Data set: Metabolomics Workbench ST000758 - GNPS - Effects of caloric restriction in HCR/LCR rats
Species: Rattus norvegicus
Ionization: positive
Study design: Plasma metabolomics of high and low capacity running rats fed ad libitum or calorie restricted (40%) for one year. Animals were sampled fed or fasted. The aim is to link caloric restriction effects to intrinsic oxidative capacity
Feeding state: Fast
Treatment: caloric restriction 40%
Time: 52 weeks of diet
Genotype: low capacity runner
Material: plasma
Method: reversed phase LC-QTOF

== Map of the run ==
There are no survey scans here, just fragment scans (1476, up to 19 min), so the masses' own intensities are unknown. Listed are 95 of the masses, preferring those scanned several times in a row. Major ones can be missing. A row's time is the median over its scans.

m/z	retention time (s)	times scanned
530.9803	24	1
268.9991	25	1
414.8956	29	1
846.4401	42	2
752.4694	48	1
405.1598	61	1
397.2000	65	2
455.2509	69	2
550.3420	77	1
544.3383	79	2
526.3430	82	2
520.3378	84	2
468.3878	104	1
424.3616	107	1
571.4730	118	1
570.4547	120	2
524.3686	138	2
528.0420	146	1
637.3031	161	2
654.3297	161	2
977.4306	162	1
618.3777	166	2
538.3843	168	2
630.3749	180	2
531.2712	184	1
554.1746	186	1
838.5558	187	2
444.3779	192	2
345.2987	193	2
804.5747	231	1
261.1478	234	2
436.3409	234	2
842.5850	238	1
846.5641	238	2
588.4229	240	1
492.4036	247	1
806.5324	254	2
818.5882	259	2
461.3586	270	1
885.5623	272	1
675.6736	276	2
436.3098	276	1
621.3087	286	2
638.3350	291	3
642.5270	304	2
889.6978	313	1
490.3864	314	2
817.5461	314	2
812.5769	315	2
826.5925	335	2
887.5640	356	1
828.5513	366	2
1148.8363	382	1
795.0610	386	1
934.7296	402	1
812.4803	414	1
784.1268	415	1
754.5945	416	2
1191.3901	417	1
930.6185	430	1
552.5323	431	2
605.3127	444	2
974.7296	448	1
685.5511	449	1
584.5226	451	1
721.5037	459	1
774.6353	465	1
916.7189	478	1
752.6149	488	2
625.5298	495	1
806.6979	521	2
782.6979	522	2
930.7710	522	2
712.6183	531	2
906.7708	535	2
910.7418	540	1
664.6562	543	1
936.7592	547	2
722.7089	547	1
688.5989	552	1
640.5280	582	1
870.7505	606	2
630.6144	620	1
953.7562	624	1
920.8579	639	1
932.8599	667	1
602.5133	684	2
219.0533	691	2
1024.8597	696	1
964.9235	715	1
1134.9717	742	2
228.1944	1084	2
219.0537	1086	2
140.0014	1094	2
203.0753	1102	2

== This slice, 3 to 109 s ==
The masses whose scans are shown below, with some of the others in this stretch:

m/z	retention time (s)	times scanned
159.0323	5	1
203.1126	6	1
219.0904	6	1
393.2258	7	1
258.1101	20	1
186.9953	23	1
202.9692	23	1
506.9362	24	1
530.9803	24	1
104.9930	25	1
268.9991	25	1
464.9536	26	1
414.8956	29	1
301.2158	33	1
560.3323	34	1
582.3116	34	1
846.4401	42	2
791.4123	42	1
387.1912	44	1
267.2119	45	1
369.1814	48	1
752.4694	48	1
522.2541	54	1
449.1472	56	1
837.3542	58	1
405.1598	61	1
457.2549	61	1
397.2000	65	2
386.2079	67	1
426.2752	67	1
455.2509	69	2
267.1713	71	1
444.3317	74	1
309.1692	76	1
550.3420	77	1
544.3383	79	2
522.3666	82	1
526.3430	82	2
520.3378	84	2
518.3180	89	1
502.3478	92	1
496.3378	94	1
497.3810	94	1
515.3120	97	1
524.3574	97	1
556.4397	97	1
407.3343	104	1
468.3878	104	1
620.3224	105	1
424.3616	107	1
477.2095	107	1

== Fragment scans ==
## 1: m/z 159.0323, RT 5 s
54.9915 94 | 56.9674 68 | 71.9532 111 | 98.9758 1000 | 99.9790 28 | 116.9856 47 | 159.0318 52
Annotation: Reads as inorganic or metal-containing ion.

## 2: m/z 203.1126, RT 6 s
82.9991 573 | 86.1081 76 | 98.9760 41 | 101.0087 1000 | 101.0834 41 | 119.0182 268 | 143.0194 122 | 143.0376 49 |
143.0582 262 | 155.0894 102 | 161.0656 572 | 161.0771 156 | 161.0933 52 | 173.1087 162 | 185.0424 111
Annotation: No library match. Tentative formulas, best first: C7H15N4O3+, score 0.43. Losses from the precursor: C3H6 to 161.0656.

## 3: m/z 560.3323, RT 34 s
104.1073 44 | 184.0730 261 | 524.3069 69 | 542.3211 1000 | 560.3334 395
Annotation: Probably LPC 20:4;O, C28H50NO8P, as [M+H]+. A better scan would help confirm this.
Assigned peaks:
- m/z 560.3334 precursor
- m/z 542.3211 C28H49NO7P+ loss of H2O
- m/z 184.0730 C5H15NO4P+
- m/z 104.1073 C5H14NO+

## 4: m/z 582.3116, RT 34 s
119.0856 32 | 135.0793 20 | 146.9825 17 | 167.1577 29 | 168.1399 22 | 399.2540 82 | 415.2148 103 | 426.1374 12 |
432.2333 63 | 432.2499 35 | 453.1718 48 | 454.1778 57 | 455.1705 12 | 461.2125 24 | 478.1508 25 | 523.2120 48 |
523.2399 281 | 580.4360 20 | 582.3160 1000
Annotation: Appears at about the same time as scan 3, and the two masses fit one molecule, C28H50NO8P, as [M+H]+ there and [M+Na]+ here. Probably PC 20:3, C28H50NO8P, as [M+Na]+. A better scan would help confirm this.
Assigned peaks:
- m/z 582.3160 precursor
- m/z 523.2399 C25H41NaO8P+ loss of C3H9N
- m/z 399.2540 C25H35O4+
- m/z 146.9825 C2H5NaO4P+
- m/z 135.0793 C9H11O+
- m/z 119.0856 C9H11+

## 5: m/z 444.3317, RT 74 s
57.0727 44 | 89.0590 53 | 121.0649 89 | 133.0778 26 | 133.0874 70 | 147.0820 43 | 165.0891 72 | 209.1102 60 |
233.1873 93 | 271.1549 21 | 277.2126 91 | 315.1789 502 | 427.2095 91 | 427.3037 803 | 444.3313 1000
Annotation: Likely CC(C)(C)CC(C)(C)c1ccc(OCCOCCOCCOCCOCCO)cc1 (C24H42O6, [M+NH4]+).
Assigned peaks:
- m/z 444.3313 precursor
- m/z 427.3037 C24H43O6+ loss of NH3
- m/z 315.1789 C16H27O6+ (*c1ccc(OCCOCCOCCOCCOCCO)cc1)
- m/z 121.0649 C8H9O+
Structure candidates for C24H42O6 [M+NH4]+, most likely first:
- CC(C)(C)CC(C)(C)c1ccc(OCCOCCOCCOCCOCCO)cc1: 0.73
- CCCCCC(C)(C)c1ccc(OCCOCCOCCOCCOCCO)cc1: 0.05
- other: 0.22

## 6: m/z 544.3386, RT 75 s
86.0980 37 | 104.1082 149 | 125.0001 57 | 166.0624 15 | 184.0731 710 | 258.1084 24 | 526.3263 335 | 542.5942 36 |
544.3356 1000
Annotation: lysophosphatidylcholine; LPC 20:4; C28H50NO7P; [M+H]+. The chain is known only by its carbons and double bonds.
Assigned peaks:
- m/z 544.3356 precursor
- m/z 526.3263 C28H49NO6P+ loss of H2O
- m/z 184.0731 C5H15NO4P+
- m/z 125.0001 C2H6O4P+
- m/z 104.1082 C5H14NO+

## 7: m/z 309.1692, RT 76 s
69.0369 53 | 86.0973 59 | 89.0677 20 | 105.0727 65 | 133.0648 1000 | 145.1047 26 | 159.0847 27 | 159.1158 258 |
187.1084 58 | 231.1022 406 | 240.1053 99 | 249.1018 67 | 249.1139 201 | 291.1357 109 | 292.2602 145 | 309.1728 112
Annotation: Best ion formula, uncertain: C17H25O5+. A better scan would help confirm this.
Assigned peaks:
- m/z 309.1728 precursor
- m/z 249.1139 C14H17O4+ loss of C3H8O
- m/z 231.1022 C14H15O3+
- m/z 159.1158 C12H15+
- m/z 133.0648 C9H9O+

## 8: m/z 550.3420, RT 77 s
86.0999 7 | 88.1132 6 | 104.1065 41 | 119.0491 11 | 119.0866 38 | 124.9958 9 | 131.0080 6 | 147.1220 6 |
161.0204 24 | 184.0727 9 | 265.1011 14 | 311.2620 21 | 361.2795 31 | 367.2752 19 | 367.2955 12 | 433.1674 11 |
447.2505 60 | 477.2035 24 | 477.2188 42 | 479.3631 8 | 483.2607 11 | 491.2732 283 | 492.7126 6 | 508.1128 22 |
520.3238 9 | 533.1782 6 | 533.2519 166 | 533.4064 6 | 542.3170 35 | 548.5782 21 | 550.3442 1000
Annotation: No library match. No formula scored well. Losses from the precursor: C3H9N to 491.2732. Fragments with one fitting formula: 119.0866 C9H11+, 104.1065 C5H14NO+.

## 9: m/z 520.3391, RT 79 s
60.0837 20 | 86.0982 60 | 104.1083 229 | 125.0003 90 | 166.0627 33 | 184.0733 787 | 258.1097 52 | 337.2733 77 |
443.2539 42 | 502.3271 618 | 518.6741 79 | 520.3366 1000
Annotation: lysophosphatidylcholine; LPC 18:2; C26H50NO7P; [M+H]+.
Assigned peaks:
- m/z 520.3366 precursor
- m/z 502.3271 C26H49NO6P+ loss of H2O
- m/z 443.2539 C23H40O6P+
- m/z 337.2733 C21H37O3+
- m/z 258.1097 C8H21NO6P+
- m/z 184.0733 C5H15NO4P+
- m/z 166.0627 C5H13NO3P+
- m/z 125.0003 C2H6O4P+
- m/z 104.1083 C5H14NO+

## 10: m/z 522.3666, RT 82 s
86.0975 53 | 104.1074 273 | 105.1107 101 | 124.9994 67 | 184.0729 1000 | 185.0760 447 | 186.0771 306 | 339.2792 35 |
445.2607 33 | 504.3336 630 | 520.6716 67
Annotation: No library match. No formula scored well. Fragments with one fitting formula: 104.1074 C5H14NO+, 86.0975 C5H12N+.

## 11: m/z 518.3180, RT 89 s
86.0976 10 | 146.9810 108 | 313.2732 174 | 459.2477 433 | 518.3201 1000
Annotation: Tentatively the lipid LPC 16:0 (C24H50NO7P, [M+Na]+).
Assigned peaks:
- m/z 518.3201 precursor
- m/z 459.2477 C21H41NaO7P+ loss of C3H9N
- m/z 313.2732 C19H37O3+
- m/z 146.9810 C2H5NaO4P+

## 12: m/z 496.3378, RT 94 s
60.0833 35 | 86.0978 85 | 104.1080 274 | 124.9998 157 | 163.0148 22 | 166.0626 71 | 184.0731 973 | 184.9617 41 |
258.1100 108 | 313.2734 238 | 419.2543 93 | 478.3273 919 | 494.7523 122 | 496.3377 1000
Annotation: Elutes with scan 11, and the two masses fit one molecule, C24H50NO7P, as [M+Na]+ there and [M+H]+ here. [M+H]+ of LPC 16:0, C24H50NO7P (rule-based lipid annotation).
Assigned peaks:
- m/z 496.3377 precursor
- m/z 478.3273 C24H49NO6P+ loss of H2O
- m/z 419.2543 C21H40O6P+
- m/z 313.2734 C19H37O3+
- m/z 258.1100 C8H21NO6P+
- m/z 184.0731 C5H15NO4P+
- m/z 166.0626 C5H13NO3P+
- m/z 124.9998 C2H6O4P+
- m/z 104.1080 C5H14NO+

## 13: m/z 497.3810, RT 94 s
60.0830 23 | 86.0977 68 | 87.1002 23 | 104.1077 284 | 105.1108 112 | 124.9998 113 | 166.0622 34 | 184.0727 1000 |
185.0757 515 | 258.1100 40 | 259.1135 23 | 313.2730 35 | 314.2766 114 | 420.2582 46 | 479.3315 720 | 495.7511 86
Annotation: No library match. No formula scored well. Fragments with one fitting formula: 104.1077 C5H14NO+, 86.0977 C5H12N+.

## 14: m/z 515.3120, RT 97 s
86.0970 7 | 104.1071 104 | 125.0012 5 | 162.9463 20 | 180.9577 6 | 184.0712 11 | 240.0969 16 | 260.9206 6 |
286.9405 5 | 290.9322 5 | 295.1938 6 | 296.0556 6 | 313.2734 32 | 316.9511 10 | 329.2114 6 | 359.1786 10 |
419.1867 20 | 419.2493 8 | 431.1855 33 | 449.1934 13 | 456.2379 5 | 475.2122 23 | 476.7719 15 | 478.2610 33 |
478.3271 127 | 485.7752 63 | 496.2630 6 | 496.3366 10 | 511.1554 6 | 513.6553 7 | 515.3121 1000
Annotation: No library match. No formula scored well. Fragments with one fitting formula: 104.1071 C5H14NO+, 86.0970 C5H12N+.

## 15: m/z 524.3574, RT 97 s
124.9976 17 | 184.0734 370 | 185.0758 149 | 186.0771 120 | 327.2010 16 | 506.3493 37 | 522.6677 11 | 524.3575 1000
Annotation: Best ion formula, uncertain: C26H53NO7P+. The selected precursor is its M+2 isotope peak.

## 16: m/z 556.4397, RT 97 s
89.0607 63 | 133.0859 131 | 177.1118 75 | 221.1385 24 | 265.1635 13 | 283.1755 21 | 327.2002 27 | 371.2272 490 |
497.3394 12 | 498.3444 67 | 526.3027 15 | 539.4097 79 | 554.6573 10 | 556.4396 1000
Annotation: [M+NH4]+ of C28H58O9; probably Octaethylene glycol monododecyl ether, CCCCCCCCCCCCOCCOCCOCCOCCOCCOCCOCCOCCO or a near isomer.
Assigned peaks:
- m/z 556.4396 precursor
- m/z 371.2272 C16H35O9+
- m/z 327.2002 C14H31O8+
- m/z 283.1755 C12H27O7+
- m/z 221.1385 C10H21O5+
- m/z 177.1118 C8H17O4+
- m/z 133.0859 C6H13O3+
- m/z 89.0607 C4H9O2+

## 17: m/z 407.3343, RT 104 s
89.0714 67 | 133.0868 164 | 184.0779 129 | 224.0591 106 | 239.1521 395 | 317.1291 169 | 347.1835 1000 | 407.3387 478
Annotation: Best ion formula, uncertain: C22H47O6+. A better scan would help confirm this. Some main peaks are unassigned, so the spectrum may be mixed.

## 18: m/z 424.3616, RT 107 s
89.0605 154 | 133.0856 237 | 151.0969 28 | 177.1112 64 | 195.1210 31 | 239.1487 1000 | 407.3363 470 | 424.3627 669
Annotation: [M+NH4]+ of C22H46O6; probably Laureth-5, CCCCCCCCCCCCOCCOCCOCCOCCOCCO or a near isomer.
Assigned peaks:
- m/z 424.3627 precursor
- m/z 407.3363 C22H47O6+ loss of NH3
- m/z 239.1487 C10H23O6+

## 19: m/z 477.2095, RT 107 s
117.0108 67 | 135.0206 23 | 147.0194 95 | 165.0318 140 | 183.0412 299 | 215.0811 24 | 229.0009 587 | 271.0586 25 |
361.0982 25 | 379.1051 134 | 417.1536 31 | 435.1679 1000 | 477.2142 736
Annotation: Best ion formula, uncertain: C22H39O7P2+.
Assigned peaks:
- m/z 477.2142 precursor
- m/z 435.1679 C19H33O7P2+ loss of C3H6
- m/z 379.1051 C15H25O7P2+ loss of C7H14
- m/z 229.0009 C5H11O6P2+
- m/z 165.0318 C5H10O4P+
- m/z 147.0194 C5H8O3P+

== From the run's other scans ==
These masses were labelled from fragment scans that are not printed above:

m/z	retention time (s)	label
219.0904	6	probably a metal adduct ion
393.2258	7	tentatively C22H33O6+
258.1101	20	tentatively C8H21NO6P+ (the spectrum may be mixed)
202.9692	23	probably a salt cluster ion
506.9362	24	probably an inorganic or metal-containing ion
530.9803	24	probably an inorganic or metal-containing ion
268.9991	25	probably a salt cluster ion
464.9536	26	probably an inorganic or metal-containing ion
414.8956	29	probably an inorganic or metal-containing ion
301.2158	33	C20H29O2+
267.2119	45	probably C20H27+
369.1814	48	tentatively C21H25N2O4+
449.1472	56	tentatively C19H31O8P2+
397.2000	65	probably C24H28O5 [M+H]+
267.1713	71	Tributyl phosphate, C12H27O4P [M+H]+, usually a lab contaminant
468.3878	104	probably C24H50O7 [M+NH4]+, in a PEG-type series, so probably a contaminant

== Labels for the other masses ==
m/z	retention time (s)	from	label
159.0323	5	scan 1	probably an inorganic or metal-containing ion
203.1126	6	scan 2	unlabelled
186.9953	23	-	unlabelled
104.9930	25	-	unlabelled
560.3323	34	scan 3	likely LPC 20:4;O, C28H50NO8P [M+H]+
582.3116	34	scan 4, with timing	probably [M+Na]+ of the molecule that gives 560.3323 (likely LPC 20:4;O)
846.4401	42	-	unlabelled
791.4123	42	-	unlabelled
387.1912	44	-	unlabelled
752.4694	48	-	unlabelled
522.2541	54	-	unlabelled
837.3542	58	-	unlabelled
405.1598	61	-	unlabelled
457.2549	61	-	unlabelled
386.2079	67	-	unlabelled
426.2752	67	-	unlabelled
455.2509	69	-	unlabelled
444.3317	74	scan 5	likely CC(C)(C)CC(C)(C)c1ccc(OCCOCCOCCOCCOCCO)cc1, C24H42O6 [M+NH4]+, usually a lab contaminant
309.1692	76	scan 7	tentatively C17H25O5+
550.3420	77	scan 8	unlabelled
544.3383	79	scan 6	LPC 20:4, C28H50NO7P [M+H]+
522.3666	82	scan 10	unlabelled
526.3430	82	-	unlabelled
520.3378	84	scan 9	LPC 18:2, C26H50NO7P [M+H]+
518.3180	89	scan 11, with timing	probably [M+Na]+ of the molecule that gives 496.3378 (LPC 16:0)
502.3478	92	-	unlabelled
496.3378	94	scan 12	LPC 16:0, C24H50NO7P [M+H]+
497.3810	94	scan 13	unlabelled
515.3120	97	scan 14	unlabelled
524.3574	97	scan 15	perhaps an isotope peak of C26H53NO7P+
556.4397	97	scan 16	likely Octaethylene glycol monododecyl ether or an isomer, C28H58O9 [M+NH4]+, usually a lab contaminant
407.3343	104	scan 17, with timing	probably [M+H]+ of the molecule that gives 424.3616 (likely Laureth-5 or an isomer), usually a lab contaminant
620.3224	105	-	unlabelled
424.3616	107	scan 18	likely Laureth-5 or an isomer, C22H46O6 [M+NH4]+, usually a lab contaminant
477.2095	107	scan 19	tentatively C22H39O7P2+

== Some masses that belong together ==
- At 34 s, 2 masses probably come from one molecule, likely LPC 20:4;O (C28H50NO8P): 560.3323 [M+H]+ and 582.3116 [M+Na]+.
- At 94 s, 2 masses probably come from one molecule, LPC 16:0 (C24H50NO7P): 496.3378 [M+H]+ and 518.3180 [M+Na]+.
- At 107 s, 2 masses probably come from one molecule, likely Laureth-5 or an isomer (C22H46O6), usually a lab contaminant: 424.3616 [M+NH4]+ and 407.3343 [M+H]+.